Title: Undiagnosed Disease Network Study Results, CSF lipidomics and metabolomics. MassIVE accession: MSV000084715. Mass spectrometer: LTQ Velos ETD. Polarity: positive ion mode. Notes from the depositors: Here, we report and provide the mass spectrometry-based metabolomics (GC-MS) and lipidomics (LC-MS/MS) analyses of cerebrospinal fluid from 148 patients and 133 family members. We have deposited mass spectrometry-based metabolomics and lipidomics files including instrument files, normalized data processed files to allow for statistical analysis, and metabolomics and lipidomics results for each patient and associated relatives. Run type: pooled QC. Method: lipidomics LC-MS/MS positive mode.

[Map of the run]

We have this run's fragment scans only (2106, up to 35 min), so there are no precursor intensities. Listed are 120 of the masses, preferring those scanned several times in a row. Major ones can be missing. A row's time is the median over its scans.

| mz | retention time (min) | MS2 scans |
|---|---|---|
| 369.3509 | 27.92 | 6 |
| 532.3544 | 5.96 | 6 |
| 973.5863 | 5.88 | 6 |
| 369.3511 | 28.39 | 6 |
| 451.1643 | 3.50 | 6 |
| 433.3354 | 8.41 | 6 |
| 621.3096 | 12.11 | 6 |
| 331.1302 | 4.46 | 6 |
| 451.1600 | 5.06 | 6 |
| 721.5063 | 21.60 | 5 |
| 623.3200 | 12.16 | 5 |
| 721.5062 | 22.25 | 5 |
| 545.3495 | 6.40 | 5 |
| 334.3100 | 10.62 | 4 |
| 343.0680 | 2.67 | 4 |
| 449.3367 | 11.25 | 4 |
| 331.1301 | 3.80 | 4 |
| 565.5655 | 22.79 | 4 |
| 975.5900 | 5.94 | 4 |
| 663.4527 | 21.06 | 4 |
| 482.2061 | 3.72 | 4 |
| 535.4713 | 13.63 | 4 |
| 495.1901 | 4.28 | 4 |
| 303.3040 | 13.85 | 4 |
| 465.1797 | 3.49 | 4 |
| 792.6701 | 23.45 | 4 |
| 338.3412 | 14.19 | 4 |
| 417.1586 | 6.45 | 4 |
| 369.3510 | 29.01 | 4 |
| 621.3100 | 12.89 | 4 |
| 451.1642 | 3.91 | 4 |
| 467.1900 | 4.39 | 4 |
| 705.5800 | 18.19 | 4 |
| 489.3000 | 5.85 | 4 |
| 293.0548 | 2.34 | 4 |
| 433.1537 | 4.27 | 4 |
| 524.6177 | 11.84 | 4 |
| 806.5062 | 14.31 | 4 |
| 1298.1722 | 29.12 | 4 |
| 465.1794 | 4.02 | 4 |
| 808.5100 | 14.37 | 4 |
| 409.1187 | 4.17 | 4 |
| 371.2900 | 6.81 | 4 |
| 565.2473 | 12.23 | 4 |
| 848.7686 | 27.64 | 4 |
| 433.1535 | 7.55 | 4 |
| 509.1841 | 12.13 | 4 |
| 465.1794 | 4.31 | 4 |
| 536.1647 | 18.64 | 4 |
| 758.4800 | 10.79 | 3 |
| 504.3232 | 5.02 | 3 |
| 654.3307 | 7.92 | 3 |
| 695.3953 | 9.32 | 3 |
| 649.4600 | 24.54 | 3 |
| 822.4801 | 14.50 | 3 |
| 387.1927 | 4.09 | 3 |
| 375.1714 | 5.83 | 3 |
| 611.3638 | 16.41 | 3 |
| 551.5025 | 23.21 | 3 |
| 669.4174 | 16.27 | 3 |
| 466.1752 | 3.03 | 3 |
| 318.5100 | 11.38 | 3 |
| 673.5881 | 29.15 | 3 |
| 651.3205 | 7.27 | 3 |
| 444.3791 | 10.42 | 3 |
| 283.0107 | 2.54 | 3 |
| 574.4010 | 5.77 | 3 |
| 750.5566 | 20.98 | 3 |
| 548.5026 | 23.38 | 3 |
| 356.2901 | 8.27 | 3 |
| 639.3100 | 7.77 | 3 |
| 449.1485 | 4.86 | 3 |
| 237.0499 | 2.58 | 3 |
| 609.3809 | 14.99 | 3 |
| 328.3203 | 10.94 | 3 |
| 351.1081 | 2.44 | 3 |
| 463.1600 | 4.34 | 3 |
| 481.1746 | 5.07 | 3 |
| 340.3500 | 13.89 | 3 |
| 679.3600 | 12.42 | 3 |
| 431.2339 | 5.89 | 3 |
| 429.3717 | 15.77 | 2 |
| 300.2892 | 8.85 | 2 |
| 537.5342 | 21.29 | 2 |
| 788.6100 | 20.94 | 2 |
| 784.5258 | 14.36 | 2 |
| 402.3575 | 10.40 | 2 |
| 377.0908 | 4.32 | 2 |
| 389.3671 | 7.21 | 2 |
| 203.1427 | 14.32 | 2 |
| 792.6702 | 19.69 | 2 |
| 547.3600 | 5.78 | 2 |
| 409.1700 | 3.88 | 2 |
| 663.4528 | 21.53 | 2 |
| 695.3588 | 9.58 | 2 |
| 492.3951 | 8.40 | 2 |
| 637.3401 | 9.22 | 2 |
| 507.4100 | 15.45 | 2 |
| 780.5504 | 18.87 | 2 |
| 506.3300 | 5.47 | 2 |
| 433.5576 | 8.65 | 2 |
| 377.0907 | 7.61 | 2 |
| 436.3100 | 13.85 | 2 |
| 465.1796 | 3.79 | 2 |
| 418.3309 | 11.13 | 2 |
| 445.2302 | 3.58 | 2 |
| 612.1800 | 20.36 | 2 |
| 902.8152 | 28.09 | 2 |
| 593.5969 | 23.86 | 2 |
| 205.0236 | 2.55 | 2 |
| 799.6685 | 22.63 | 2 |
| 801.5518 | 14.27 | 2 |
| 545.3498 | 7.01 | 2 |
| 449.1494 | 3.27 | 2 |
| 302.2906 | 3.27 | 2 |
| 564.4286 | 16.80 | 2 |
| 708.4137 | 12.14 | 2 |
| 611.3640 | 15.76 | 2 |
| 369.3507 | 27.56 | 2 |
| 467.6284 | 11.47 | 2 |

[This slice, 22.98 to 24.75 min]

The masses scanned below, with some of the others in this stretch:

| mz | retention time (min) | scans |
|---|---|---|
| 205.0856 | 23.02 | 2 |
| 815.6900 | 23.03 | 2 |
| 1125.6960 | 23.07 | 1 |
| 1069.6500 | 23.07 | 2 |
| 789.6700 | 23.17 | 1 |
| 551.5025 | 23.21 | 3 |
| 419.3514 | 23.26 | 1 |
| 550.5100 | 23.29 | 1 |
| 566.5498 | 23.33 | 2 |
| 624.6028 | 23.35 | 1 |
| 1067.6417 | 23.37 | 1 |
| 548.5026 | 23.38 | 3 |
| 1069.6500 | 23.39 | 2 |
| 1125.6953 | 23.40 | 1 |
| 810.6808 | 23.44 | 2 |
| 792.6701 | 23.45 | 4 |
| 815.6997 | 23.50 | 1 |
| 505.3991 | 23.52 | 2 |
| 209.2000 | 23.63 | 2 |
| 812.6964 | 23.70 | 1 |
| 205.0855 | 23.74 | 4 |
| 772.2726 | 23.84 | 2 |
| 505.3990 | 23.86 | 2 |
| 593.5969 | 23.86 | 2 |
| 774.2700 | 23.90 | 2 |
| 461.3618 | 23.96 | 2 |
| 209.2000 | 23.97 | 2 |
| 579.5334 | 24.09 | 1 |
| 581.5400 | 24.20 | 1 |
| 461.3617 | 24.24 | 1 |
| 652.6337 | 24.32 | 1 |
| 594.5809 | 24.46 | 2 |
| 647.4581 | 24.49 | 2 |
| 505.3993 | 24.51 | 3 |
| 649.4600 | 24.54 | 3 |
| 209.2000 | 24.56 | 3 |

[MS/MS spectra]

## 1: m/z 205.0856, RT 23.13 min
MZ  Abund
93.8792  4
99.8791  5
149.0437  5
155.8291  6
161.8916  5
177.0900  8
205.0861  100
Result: Ion formula probably C12H13O3+.

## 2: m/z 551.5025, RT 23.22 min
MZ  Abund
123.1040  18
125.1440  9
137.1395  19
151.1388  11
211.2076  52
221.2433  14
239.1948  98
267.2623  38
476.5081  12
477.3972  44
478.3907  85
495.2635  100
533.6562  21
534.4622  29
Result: Composition C35H67O4+; not identified further. A better scan would help confirm this.

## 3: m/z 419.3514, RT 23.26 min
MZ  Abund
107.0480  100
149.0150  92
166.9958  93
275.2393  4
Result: Ion formula probably C27H47O3+. A better scan would help confirm this. Much of the strong signal is not assigned to this ion.

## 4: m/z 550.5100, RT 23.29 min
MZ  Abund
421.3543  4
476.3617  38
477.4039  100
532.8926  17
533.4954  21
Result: Ion formula probably C35H66NO3+. The selected precursor is its M+2 isotope peak.

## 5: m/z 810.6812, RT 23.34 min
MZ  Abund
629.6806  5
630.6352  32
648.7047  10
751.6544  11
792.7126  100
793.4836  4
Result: Ion formula probably C48H92NO8+. Much of the strong signal is not assigned to this ion.

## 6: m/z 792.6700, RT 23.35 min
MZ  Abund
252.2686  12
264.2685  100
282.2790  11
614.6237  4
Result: Likely the lipid HexCer 42:2;O2 (C48H91NO8, [M+H-H2O]+). Estimated probability 0.82.
Fragment ions:
  252.2686 C17H34N+
  264.2685 C18H34N+
  282.2790 C18H36NO+

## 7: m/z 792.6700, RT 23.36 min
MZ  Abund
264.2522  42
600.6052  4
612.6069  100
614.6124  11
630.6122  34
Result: Likely the lipid HexCer 42:2;O2 (C48H91NO8, [M+H-H2O]+). Estimated probability 0.71.
Fragment ions:
  612.6069 C42H78NO+
  630.6122 C46H78+•

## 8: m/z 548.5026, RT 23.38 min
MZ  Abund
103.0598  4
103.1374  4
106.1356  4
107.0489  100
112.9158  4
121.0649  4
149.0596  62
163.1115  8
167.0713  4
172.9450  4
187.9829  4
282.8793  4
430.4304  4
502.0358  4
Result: Likely Irganox 1076, CCCCCCCCCCCCCCCCCCOC(=O)CCc1cc(C(C)(C)C)c(O)c(C(C)(C)C)c1 or a close isomer (C35H62O3, [M+NH4]+). Estimated probability 0.79.
Fragment ions:
  107.0489 C7H7O+
  121.0649 C8H9O+
  149.0596 C9H9O2+
  163.1115 C11H15O+

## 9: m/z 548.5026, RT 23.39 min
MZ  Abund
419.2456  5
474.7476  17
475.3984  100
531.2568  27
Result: Composition C35H66NO3+; not identified further. A better scan would help confirm this.

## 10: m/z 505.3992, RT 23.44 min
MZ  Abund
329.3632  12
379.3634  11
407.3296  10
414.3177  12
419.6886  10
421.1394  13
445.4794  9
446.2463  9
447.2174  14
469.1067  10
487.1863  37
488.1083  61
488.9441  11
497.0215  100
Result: Ion formula probably C30H53N2O4+. A better scan would help confirm this.

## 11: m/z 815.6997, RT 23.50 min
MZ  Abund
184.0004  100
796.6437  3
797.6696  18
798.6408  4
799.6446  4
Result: Tentatively the lipid SM 42:1;O2 (C47H95N2O6P, [M+H]+). A better scan would help confirm this. Estimated probability 0.67.
Fragment ions:
  184.0004 C3H7NO6P+

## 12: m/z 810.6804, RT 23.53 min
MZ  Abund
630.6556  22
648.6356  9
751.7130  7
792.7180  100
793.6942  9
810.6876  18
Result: Ion formula probably C48H92NO8+. Much of the strong signal is not assigned to this ion.

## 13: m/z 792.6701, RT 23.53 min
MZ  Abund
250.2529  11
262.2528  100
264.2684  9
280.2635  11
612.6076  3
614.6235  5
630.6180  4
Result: Tentatively the lipid HexCer 42:2;O2 (C48H91NO8, [M+H-H2O]+). Estimated probability 0.61.
Fragment ions:
  250.2529 C17H32N+
  262.2528 C18H32N+
  264.2684 C18H34N+
  280.2635 C18H34NO+
  614.6235 C42H80NO+

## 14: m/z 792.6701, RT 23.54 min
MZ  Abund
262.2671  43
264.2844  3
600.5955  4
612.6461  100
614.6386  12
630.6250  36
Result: Tentatively the lipid HexCer 42:2;O2 (C48H91NO8, [M+H-H2O]+). A better scan would help confirm this. Estimated probability 0.57.
Fragment ions:
  612.6461 C43H82N+

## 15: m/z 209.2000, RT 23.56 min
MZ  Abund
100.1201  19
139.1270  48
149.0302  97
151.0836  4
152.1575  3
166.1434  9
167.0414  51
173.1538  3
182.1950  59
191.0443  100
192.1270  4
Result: Composition C13H25N2+; not identified further. A better scan would help confirm this. Much of the strong signal is not assigned to this ion.

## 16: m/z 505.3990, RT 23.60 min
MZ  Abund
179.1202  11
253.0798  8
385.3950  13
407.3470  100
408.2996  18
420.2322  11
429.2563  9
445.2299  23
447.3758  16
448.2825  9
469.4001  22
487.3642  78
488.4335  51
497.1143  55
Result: Ion formula probably C30H53N2O4+. A better scan would help confirm this.

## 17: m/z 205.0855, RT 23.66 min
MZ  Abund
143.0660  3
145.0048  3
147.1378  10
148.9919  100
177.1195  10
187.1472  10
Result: Ion formula probably C12H13O3+. A better scan would help confirm this. Much of the strong signal is not assigned to this ion.

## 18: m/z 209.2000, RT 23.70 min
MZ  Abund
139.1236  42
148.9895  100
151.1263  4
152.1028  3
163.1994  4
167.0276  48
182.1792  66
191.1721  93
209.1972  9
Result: Ion formula probably C13H25N2+. A better scan would help confirm this. Much of the strong signal is not assigned to this ion.

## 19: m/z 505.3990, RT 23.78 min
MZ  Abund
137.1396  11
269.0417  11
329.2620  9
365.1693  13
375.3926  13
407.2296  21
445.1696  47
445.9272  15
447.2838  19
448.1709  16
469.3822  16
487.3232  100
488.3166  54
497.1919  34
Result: Ion formula probably C30H53N2O4+. A better scan would help confirm this. Much of the strong signal is not assigned to this ion.

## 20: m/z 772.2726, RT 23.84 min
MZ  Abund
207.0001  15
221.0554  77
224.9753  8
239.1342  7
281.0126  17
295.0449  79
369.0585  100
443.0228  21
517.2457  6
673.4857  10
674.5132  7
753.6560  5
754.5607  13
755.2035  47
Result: Likely siloxane background ion. A better scan would help confirm this. Estimated probability 0.93.

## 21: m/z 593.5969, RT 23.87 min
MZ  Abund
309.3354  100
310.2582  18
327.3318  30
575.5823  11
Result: Composition C38H77N2O2+; not identified further. A better scan would help confirm this. Much of the strong signal is not assigned to this ion.

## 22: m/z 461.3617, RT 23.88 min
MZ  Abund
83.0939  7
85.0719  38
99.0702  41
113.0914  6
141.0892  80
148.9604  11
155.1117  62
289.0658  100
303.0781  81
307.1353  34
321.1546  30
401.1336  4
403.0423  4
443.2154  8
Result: Composition C29H49O4+; not identified further. A better scan would help confirm this. Much of the strong signal is not assigned to this ion.

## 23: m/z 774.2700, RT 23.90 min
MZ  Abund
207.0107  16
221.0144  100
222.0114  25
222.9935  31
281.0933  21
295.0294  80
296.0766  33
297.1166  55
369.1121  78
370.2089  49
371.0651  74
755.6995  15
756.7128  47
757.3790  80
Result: Likely siloxane background ion. A better scan would help confirm this. Estimated probability 0.93.

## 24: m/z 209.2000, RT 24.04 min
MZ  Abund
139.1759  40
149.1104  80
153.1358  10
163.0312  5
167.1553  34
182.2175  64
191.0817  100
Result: Ion formula probably C13H25N2+. A better scan would help confirm this. Much of the strong signal is not assigned to this ion.

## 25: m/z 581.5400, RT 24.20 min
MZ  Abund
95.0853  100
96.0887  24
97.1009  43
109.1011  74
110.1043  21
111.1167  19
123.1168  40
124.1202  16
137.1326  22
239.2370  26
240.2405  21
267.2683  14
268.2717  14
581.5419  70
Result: By mass alone: 137.1326 C10H17+, 123.1168 C9H15+, 111.1167 C8H15+, 109.1011 C8H13+, 97.1009 C7H13+, 95.0853 C7H11+. Candidate ion formulas, none certain: C39H69N2O+, score 0.34. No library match.

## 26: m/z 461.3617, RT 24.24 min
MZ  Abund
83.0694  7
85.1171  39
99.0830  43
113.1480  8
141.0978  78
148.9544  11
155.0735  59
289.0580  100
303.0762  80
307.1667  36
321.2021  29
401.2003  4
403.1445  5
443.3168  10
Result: Composition C29H49O4+; not identified further. A better scan would help confirm this. Much of the strong signal is not assigned to this ion.

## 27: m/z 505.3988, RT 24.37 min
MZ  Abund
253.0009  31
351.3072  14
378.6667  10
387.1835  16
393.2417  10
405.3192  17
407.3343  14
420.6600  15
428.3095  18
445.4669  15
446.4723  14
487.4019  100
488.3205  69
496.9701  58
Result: Ion formula probably C30H53N2O4+. A better scan would help confirm this.

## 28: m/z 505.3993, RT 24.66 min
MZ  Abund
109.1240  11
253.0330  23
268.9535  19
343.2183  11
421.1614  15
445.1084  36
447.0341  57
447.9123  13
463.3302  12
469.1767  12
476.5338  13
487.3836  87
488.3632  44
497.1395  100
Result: Ion formula probably C30H53N2O4+. A better scan would help confirm this.

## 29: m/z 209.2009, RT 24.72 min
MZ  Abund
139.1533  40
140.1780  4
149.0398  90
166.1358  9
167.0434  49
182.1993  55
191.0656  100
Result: Composition C13H25N2+; not identified further. A better scan would help confirm this. Much of the strong signal is not assigned to this ion.

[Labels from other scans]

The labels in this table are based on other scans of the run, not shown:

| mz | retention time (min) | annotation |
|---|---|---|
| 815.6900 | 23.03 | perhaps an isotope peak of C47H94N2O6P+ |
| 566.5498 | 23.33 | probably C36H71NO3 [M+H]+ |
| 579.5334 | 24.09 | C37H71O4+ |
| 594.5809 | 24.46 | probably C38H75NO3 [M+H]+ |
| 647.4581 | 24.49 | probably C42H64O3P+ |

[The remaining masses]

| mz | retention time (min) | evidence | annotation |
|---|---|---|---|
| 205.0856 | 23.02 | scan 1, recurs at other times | tentatively C12H13O3+ (perhaps background, or a peak's tail) |
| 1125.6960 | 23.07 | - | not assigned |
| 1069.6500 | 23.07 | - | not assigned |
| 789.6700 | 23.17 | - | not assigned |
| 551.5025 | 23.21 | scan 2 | probably C35H67O4+ |
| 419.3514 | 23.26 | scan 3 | tentatively C27H47O3+ (the spectrum may be mixed) |
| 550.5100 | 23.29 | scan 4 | perhaps an isotope peak of C35H66NO3+ |
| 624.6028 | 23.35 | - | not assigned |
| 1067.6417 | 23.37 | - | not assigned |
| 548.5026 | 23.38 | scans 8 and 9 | likely Irganox 1076 or an isomer, C35H62O3 [M+NH4]+, usually a lab contaminant |
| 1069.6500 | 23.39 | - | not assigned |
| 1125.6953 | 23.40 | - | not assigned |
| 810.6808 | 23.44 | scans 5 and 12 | tentatively C48H92NO8+ (the spectrum may be mixed) |
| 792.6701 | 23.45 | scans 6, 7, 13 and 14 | likely HexCer 42:2;O2, C48H91NO8 [M+H-H2O]+ |
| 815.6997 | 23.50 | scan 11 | tentatively SM 42:1;O2, C47H95N2O6P [M+H]+ |
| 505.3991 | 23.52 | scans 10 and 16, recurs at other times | tentatively C30H53N2O4+ (perhaps background, or a peak's tail) |
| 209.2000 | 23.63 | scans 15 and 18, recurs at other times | probably C13H25N2+ (the spectrum may be mixed) (perhaps background, or a peak's tail) |
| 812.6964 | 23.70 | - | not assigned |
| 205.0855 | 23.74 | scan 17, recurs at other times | tentatively C12H13O3+ (the spectrum may be mixed) (perhaps background, or a peak's tail) |
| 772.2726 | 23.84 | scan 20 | probably a siloxane background ion |
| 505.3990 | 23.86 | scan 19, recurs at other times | tentatively C30H53N2O4+ (the spectrum may be mixed) (perhaps background, or a peak's tail) |
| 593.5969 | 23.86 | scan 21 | probably C38H77N2O2+ (the spectrum may be mixed) |
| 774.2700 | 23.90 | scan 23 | probably a siloxane background ion |
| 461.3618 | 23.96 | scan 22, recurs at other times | probably C29H49O4+ (the spectrum may be mixed) (perhaps background, or a peak's tail) |
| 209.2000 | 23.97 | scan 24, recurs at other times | tentatively C13H25N2+ (the spectrum may be mixed) (perhaps background, or a peak's tail) |
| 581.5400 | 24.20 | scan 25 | not assigned |
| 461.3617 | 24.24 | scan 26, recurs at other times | probably C29H49O4+ (the spectrum may be mixed) (perhaps background, or a peak's tail) |
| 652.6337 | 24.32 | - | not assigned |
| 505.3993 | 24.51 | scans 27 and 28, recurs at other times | tentatively C30H53N2O4+ (perhaps background, or a peak's tail) |
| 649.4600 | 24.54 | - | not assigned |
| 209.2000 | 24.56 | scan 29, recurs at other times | probably C13H25N2+ (the spectrum may be mixed) (perhaps background, or a peak's tail) |